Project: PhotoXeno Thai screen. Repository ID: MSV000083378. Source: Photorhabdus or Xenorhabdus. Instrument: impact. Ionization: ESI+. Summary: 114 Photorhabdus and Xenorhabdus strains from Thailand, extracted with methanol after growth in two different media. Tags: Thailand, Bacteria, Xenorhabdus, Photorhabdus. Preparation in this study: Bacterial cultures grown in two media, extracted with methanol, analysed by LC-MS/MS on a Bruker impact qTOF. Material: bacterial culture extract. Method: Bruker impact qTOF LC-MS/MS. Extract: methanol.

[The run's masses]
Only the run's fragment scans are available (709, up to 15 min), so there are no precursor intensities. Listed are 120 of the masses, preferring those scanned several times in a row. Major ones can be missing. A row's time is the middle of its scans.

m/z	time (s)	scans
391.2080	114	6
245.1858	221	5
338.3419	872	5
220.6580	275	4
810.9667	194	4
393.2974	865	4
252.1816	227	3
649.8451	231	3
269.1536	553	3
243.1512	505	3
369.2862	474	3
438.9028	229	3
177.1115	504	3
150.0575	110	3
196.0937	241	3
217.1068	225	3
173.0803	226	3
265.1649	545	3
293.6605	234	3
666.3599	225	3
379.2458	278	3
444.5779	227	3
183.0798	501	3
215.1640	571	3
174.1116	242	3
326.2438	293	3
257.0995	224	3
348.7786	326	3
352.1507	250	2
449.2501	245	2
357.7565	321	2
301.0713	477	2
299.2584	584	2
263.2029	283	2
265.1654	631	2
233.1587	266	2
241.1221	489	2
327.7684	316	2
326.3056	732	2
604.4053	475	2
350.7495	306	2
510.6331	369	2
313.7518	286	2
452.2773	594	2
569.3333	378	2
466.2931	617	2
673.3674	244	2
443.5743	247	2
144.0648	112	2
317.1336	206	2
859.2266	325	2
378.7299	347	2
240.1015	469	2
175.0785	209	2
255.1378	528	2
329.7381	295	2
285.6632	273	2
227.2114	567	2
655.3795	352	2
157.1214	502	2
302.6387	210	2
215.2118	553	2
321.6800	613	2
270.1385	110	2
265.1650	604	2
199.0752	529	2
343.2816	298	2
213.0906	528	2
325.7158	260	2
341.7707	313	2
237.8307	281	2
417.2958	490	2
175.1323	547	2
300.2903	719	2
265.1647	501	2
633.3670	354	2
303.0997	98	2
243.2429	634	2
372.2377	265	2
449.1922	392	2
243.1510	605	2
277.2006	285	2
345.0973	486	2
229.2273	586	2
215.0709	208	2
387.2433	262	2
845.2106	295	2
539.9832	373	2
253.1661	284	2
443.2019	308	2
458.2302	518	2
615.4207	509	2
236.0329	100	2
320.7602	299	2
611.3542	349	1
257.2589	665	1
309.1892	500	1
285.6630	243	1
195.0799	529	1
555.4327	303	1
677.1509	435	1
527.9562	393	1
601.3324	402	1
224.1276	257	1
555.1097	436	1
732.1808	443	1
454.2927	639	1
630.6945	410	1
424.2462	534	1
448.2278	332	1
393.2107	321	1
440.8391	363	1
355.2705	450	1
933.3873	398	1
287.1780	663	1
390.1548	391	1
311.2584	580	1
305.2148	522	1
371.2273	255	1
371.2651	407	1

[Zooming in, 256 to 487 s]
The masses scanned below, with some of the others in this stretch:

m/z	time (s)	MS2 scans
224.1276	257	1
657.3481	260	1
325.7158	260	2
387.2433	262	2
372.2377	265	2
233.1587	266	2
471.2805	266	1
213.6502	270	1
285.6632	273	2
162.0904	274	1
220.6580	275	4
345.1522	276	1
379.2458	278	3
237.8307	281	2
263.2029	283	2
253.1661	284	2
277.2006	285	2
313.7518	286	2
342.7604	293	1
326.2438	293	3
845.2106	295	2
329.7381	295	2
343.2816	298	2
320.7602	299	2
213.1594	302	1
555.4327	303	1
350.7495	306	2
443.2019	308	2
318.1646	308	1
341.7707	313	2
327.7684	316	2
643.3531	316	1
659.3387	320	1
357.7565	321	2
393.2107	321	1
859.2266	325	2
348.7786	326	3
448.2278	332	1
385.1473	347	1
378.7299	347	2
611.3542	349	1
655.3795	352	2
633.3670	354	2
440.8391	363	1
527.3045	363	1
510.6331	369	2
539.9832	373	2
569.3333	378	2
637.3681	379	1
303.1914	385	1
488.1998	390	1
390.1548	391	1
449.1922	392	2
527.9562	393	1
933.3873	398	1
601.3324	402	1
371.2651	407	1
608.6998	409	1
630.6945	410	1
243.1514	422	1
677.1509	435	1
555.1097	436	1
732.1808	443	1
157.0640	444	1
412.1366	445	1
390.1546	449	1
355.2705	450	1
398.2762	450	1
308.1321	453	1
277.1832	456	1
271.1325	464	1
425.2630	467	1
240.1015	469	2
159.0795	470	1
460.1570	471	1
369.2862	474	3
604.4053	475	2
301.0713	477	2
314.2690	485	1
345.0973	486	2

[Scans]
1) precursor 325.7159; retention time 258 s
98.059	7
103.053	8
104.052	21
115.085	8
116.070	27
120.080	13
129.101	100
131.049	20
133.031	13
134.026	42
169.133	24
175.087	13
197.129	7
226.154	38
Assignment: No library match. No formula scored well. Low-mass fragments fit 116.070 C5H10NO2+, 115.085 C5H11N2O+.

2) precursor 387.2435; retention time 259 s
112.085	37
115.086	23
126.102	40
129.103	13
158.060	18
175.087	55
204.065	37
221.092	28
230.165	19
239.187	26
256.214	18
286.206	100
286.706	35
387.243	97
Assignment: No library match. No formula scored well. Low-mass fragments fit 115.086 C5H11N2O+.

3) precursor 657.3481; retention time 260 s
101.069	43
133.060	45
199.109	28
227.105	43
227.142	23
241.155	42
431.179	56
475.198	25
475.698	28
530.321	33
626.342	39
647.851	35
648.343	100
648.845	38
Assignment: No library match. No formula scored well. Low-mass fragments fit 101.069 C4H9N2O+.

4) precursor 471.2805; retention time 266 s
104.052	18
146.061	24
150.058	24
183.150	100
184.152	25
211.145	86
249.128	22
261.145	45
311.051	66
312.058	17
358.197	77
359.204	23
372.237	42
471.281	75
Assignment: Likely formula C22H38N4O7 ([M+H]+, ion C22H39N4O7+). Confidence 0.94.
Annotated peaks: 249.128 C18H17O+; 372.237 C19H34NO6+; 471.281 precursor

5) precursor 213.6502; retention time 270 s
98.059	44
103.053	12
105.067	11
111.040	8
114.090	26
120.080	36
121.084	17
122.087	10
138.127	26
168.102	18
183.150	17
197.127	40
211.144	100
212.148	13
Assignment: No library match. No formula scored well.

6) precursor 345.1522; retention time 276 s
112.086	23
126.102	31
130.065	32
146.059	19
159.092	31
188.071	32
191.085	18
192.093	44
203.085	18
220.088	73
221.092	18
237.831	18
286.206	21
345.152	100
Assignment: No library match. Candidate ion formulas, none certain: C17H21N4O4+, score 0.17.

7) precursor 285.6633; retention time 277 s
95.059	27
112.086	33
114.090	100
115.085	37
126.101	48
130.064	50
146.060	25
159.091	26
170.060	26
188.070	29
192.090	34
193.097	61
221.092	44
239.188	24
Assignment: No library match. No formula scored well.

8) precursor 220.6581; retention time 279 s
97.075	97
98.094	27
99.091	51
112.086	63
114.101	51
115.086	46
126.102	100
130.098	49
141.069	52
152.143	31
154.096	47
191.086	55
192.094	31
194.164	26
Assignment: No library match. No formula scored well.

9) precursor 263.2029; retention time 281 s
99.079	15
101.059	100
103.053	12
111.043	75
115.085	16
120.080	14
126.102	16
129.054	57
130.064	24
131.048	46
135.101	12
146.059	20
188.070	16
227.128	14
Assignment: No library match. No formula scored well.

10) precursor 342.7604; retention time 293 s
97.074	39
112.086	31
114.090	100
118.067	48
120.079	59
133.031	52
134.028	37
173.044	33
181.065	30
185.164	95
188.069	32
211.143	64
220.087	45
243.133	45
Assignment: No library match. No formula scored well.

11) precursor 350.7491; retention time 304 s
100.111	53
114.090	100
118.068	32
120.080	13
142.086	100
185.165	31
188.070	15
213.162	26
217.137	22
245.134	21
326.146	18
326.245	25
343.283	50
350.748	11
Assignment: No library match. No formula scored well. Low-mass fragments fit 100.111 C6H14N+.

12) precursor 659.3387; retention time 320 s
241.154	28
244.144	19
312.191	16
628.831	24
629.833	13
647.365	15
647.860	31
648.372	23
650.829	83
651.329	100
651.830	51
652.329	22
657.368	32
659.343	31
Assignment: Ion formula probably C32H47N6O9+. A better scan would help confirm this. Much of the strong signal is not assigned to this ion.

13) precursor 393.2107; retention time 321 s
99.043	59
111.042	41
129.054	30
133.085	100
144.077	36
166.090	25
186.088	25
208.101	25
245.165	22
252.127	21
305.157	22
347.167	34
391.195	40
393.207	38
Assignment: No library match. Candidate ion formulas, none certain: C19H29N4O5+, score 0.30. Precursor loses C2H6O to 347.167.

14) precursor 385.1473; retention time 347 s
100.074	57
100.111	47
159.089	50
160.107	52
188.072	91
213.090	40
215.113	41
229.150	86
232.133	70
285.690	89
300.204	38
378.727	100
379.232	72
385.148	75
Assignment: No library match. No formula scored well. Low-mass fragments fit 100.111 C6H14N+.

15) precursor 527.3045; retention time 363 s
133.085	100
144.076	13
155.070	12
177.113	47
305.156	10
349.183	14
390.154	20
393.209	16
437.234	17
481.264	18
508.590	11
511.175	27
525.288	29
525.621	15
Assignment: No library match. Candidate ion formulas, none certain: C24H47O12+, score 0.11. Precursor loses C2H6O to 481.264.

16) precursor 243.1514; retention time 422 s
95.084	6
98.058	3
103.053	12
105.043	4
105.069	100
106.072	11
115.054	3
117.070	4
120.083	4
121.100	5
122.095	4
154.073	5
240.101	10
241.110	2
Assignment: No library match. Candidate ion formulas, none certain: C12H23N2OS+, score 0.17.

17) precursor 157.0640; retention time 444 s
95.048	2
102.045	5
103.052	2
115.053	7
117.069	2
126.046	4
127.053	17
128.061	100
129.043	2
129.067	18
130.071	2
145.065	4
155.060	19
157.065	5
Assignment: Ion formula C11H9O+; adduct and structure open. Confidence 1.00.
Annotated peaks: 115.053 C9H7+; 127.053 C10H7+

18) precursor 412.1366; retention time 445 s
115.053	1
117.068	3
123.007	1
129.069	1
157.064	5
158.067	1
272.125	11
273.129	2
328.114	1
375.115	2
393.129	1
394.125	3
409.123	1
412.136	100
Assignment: [M+Na]+ of C20H23NO7; best candidate, uncertain: AI-77-F, CC(C)CC(NC(=O)C(O)C1C=CC(=O)O1)C1Cc2cccc(O)c2C(=O)O1. Confidence 0.58.
Annotated peaks: 115.053 C9H7+; 129.069 C10H9+; 157.064 C11H9O+; 394.125 C20H21NNaO6+; 412.136 precursor
Candidates for C20H23NO7 [M+Na]+, with the chance of each: AI-77-F, CC(C)CC(NC(=O)C(O)C1C=CC(=O)O1)C1Cc2cccc(O)c2C(=O)O1 0.58; CC(CO)CC(NC(=O)C(O)C1C=CC(=O)O1)C1Cc2ccccc2C(=O)O1 (in silico) 0.03; other 0.39

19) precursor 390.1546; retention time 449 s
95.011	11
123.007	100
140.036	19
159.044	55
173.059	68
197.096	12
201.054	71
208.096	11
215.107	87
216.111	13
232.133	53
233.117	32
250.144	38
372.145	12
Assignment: Elutes with scan 18, and together they fit one molecule, C20H23NO7, as [M+Na]+ there and [M+H]+ here. So this ion is probably C20H24NO7+.
Annotated peaks: 95.011 C5H3O2+; 159.044 C10H7O2+; 173.059 C11H9O2+; 197.096 C14H13O+; 201.054 C12H9O3+; 208.096 C11H14NO3+; 215.107 C14H15O2+; 232.133 C14H18NO2+; 233.117 C14H17O3+; 250.144 C14H20NO3+; 372.145 C20H22NO6+
Candidates for C20H23NO7 [M+H]+, with the chance of each: AI-77-F, CC(C)CC(NC(=O)C(O)C1C=CC(=O)O1)C1Cc2cccc(O)c2C(=O)O1 0.24; CC(C)CC(NC(=O)C=C1C=CC(=O)O1)C(O)Cc1cccc(O)c1C(=O)O (in silico) 0.03; other 0.73

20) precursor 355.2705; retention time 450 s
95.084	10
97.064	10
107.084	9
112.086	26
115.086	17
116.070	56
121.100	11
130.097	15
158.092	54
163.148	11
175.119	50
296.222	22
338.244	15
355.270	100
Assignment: Ion formula C18H35N4O3+; adduct and structure open. Confidence 0.98.
Annotated peaks: 95.084 C7H11+; 97.064 C6H9O+; 107.084 C8H11+; 112.086 C5H10N3+; 115.086 C5H11N2O+; 116.070 C5H10NO2+; 121.100 C9H13+; 130.097 C5H12N3O+; 158.092 C6H12N3O2+; 163.148 C12H19+; 175.119 C6H15N4O2+; 296.222 C17H30NO3+; 338.244 C18H32N3O3+; 355.270 precursor

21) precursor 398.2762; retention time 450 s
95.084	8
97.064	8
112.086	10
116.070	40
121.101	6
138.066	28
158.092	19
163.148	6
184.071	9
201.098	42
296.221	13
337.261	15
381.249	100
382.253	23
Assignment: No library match. Candidate ion formulas, none certain: C22H37N3NaO2+, score 0.10. Precursor loses NH3 to 381.249. Low-mass fragments fit 121.101 C9H13+, 116.070 C5H10NO2+.

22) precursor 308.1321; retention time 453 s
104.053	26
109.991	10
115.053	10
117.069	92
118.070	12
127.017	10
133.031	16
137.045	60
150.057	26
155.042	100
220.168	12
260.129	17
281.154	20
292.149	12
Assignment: Ion formula probably C16H22NO3S+. A better scan would help confirm this. Confidence 0.74.
Annotated peaks: 104.053 C4H10NS+; 109.991 CH4NO3S+; 115.053 C9H7+; 117.069 C9H9+; 133.031 C5H9O2S+; 150.057 C5H12NO2S+; 220.168 C14H22NO+
Candidates for C16H21NO3S [M+H]+, with the chance of each: CSCCC(NC(=O)CCC=Cc1ccccc1)C(=O)O (in silico) 0.12; other 0.88

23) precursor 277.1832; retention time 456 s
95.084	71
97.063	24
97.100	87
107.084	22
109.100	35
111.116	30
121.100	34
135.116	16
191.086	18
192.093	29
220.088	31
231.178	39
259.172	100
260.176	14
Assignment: Likely formula C14H28O3S ([M+H]+, ion C14H29O3S+). Confidence 0.99.
Annotated peaks: 95.084 C7H11+; 97.063 C6H9O+; 97.100 C7H13+; 107.084 C8H11+; 109.100 C8H13+; 111.116 C8H15+; 121.100 C9H13+; 135.116 C10H15+; 231.178 C13H27OS+; 259.172 C14H27O2S+

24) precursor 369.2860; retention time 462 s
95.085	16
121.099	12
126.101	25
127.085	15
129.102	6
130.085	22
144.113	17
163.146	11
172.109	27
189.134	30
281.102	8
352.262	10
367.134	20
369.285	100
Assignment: Likely formula C19H36N4O3 ([M+H]+, ion C19H37N4O3+). A better scan would help confirm this. Confidence 0.72.
Annotated peaks: 95.085 C7H11+; 121.099 C9H13+; 126.101 C6H12N3+; 127.085 C6H11N2O+; 129.102 C6H13N2O+; 130.085 C6H12NO2+; 144.113 C6H14N3O+; 163.146 C12H19+; 189.134 C7H17N4O2+; 369.285 precursor

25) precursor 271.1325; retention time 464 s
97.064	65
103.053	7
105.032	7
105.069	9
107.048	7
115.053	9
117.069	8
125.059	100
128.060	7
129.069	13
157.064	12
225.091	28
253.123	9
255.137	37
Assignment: Ion formula probably C17H19O3+. Confidence 0.82.
Annotated peaks: 97.064 C6H9O+; 103.053 C8H7+; 105.032 C7H5O+; 105.069 C8H9+; 107.048 C7H7O+; 115.053 C9H7+; 117.069 C9H9+; 125.059 C7H9O2+; 129.069 C10H9+; 157.064 C11H9O+; 225.091 C15H13O2+; 253.123 C17H17O2+

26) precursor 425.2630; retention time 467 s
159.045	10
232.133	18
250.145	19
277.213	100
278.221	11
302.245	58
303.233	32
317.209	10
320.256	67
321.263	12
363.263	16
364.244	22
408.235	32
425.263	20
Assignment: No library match. Candidate ion formulas, none certain: C22H37N2O6+, score 0.73. If C22H37N2O6+: peaks explained: 408.235 C22H34NO6+, 364.244 C21H34NO4+, 363.263 C21H35N2O3+, 320.256 C20H34NO2+, 303.233 C20H31O2+, 302.245 C20H32NO+, 250.145 C14H20NO3+, 232.133 C14H18NO2+, 159.045 C10H7O2+. Precursor loses NH3 to 408.235.

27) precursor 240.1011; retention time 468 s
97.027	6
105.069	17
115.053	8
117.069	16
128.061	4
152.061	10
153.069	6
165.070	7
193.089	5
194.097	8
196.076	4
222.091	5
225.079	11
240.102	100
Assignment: Ion formula probably C15H14NO2+. Confidence 0.63.
Annotated peaks: 97.027 C5H5O2+; 105.069 C8H9+; 115.053 C9H7+; 117.069 C9H9+; 153.069 C12H9+; 165.070 C13H9+; 194.097 C14H12N+; 196.076 C13H10NO+; 222.091 C15H12NO+; 240.102 precursor

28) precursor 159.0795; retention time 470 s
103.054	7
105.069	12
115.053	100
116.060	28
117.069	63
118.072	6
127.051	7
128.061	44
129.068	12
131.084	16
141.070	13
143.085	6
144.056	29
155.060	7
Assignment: Ion formula C11H11O+; adduct and structure open. Confidence 1.00.
Annotated peaks: 103.054 C8H7+; 105.069 C8H9+; 115.053 C9H7+; 117.069 C9H9+; 131.084 C10H11+; 141.070 C11H9+

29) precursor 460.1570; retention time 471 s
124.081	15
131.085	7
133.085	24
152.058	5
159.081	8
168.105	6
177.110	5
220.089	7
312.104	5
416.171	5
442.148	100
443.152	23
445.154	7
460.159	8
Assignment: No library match. No formula scored well. Precursor loses H2O to 442.148.

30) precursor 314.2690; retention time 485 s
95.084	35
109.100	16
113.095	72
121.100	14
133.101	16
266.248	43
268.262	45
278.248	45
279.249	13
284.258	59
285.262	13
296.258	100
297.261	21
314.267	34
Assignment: Ion formula C18H36NO3+; adduct and structure open. Confidence 0.93.
Annotated peaks: 95.084 C7H11+; 109.100 C8H13+; 113.095 C7H13O+; 121.100 C9H13+; 133.101 C10H13+; 266.248 C17H32NO+; 268.262 C17H34NO+; 278.248 C18H32NO+; 284.258 C17H34NO2+; 296.258 C18H34NO2+; 314.267 precursor

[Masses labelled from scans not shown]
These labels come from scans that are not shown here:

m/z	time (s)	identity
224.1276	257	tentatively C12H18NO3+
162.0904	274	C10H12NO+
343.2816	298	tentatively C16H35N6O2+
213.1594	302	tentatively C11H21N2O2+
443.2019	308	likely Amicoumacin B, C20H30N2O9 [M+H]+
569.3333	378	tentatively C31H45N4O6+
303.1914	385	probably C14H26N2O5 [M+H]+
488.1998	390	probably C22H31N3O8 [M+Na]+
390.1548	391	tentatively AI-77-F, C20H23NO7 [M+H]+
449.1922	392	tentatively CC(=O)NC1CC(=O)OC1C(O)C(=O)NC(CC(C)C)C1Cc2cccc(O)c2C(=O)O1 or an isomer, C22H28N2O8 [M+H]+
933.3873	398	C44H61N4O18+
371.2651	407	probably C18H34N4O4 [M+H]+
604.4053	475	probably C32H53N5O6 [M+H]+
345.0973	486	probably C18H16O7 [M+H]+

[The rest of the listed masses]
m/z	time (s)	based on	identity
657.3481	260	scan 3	unknown
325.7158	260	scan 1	unknown
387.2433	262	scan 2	unknown
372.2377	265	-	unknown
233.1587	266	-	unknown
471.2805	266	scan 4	probably C22H38N4O7 [M+H]+
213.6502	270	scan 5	unknown
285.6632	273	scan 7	unknown
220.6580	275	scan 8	unknown
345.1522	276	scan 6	unknown
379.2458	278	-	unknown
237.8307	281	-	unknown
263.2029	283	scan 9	unknown
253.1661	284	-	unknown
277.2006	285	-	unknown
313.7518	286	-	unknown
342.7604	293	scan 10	unknown
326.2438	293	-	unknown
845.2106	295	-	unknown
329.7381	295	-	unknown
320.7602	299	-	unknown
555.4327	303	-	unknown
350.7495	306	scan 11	unknown
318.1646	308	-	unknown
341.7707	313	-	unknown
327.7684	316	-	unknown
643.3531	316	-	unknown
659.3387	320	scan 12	tentatively C32H47N6O9+ (the spectrum may be mixed)
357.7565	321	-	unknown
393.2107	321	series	likely an ethoxylated polymer, in a series with steps of C2H4O
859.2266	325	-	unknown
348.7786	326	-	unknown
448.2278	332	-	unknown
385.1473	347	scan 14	unknown
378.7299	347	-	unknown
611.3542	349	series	likely an ethoxylated polymer, in a series with steps of C2H4O
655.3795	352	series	likely an ethoxylated polymer, in a series with steps of C2H4O
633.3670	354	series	likely an ethoxylated polymer, in a series with steps of C2H4O
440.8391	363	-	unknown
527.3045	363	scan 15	unknown
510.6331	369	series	likely an ethoxylated polymer, in a series with steps of C2H4O
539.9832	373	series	likely an ethoxylated polymer, in a series with steps of C2H4O
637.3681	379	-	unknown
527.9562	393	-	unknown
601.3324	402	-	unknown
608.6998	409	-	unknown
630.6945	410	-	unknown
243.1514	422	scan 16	unknown
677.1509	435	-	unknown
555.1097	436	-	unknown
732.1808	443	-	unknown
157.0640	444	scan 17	C11H9O+
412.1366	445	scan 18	tentatively AI-77-F, C20H23NO7 [M+Na]+
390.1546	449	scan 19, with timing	probably [M+H]+ of the molecule that gives 412.1366 (tentatively AI-77-F)
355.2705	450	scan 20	C18H35N4O3+
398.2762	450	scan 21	unknown
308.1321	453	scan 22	tentatively C16H22NO3S+
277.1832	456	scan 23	probably C14H28O3S [M+H]+
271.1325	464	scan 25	tentatively C17H19O3+
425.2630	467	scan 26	unknown
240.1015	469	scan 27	tentatively C15H14NO2+
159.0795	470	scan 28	C11H11O+
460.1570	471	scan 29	unknown
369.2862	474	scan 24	probably C19H36N4O3 [M+H]+
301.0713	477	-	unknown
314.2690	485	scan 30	C18H36NO3+

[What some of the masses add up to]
- At 445 s, 2 masses probably come from one molecule, tentatively AI-77-F (C20H23NO7): 412.1366 [M+Na]+ and 390.1546 [M+H]+.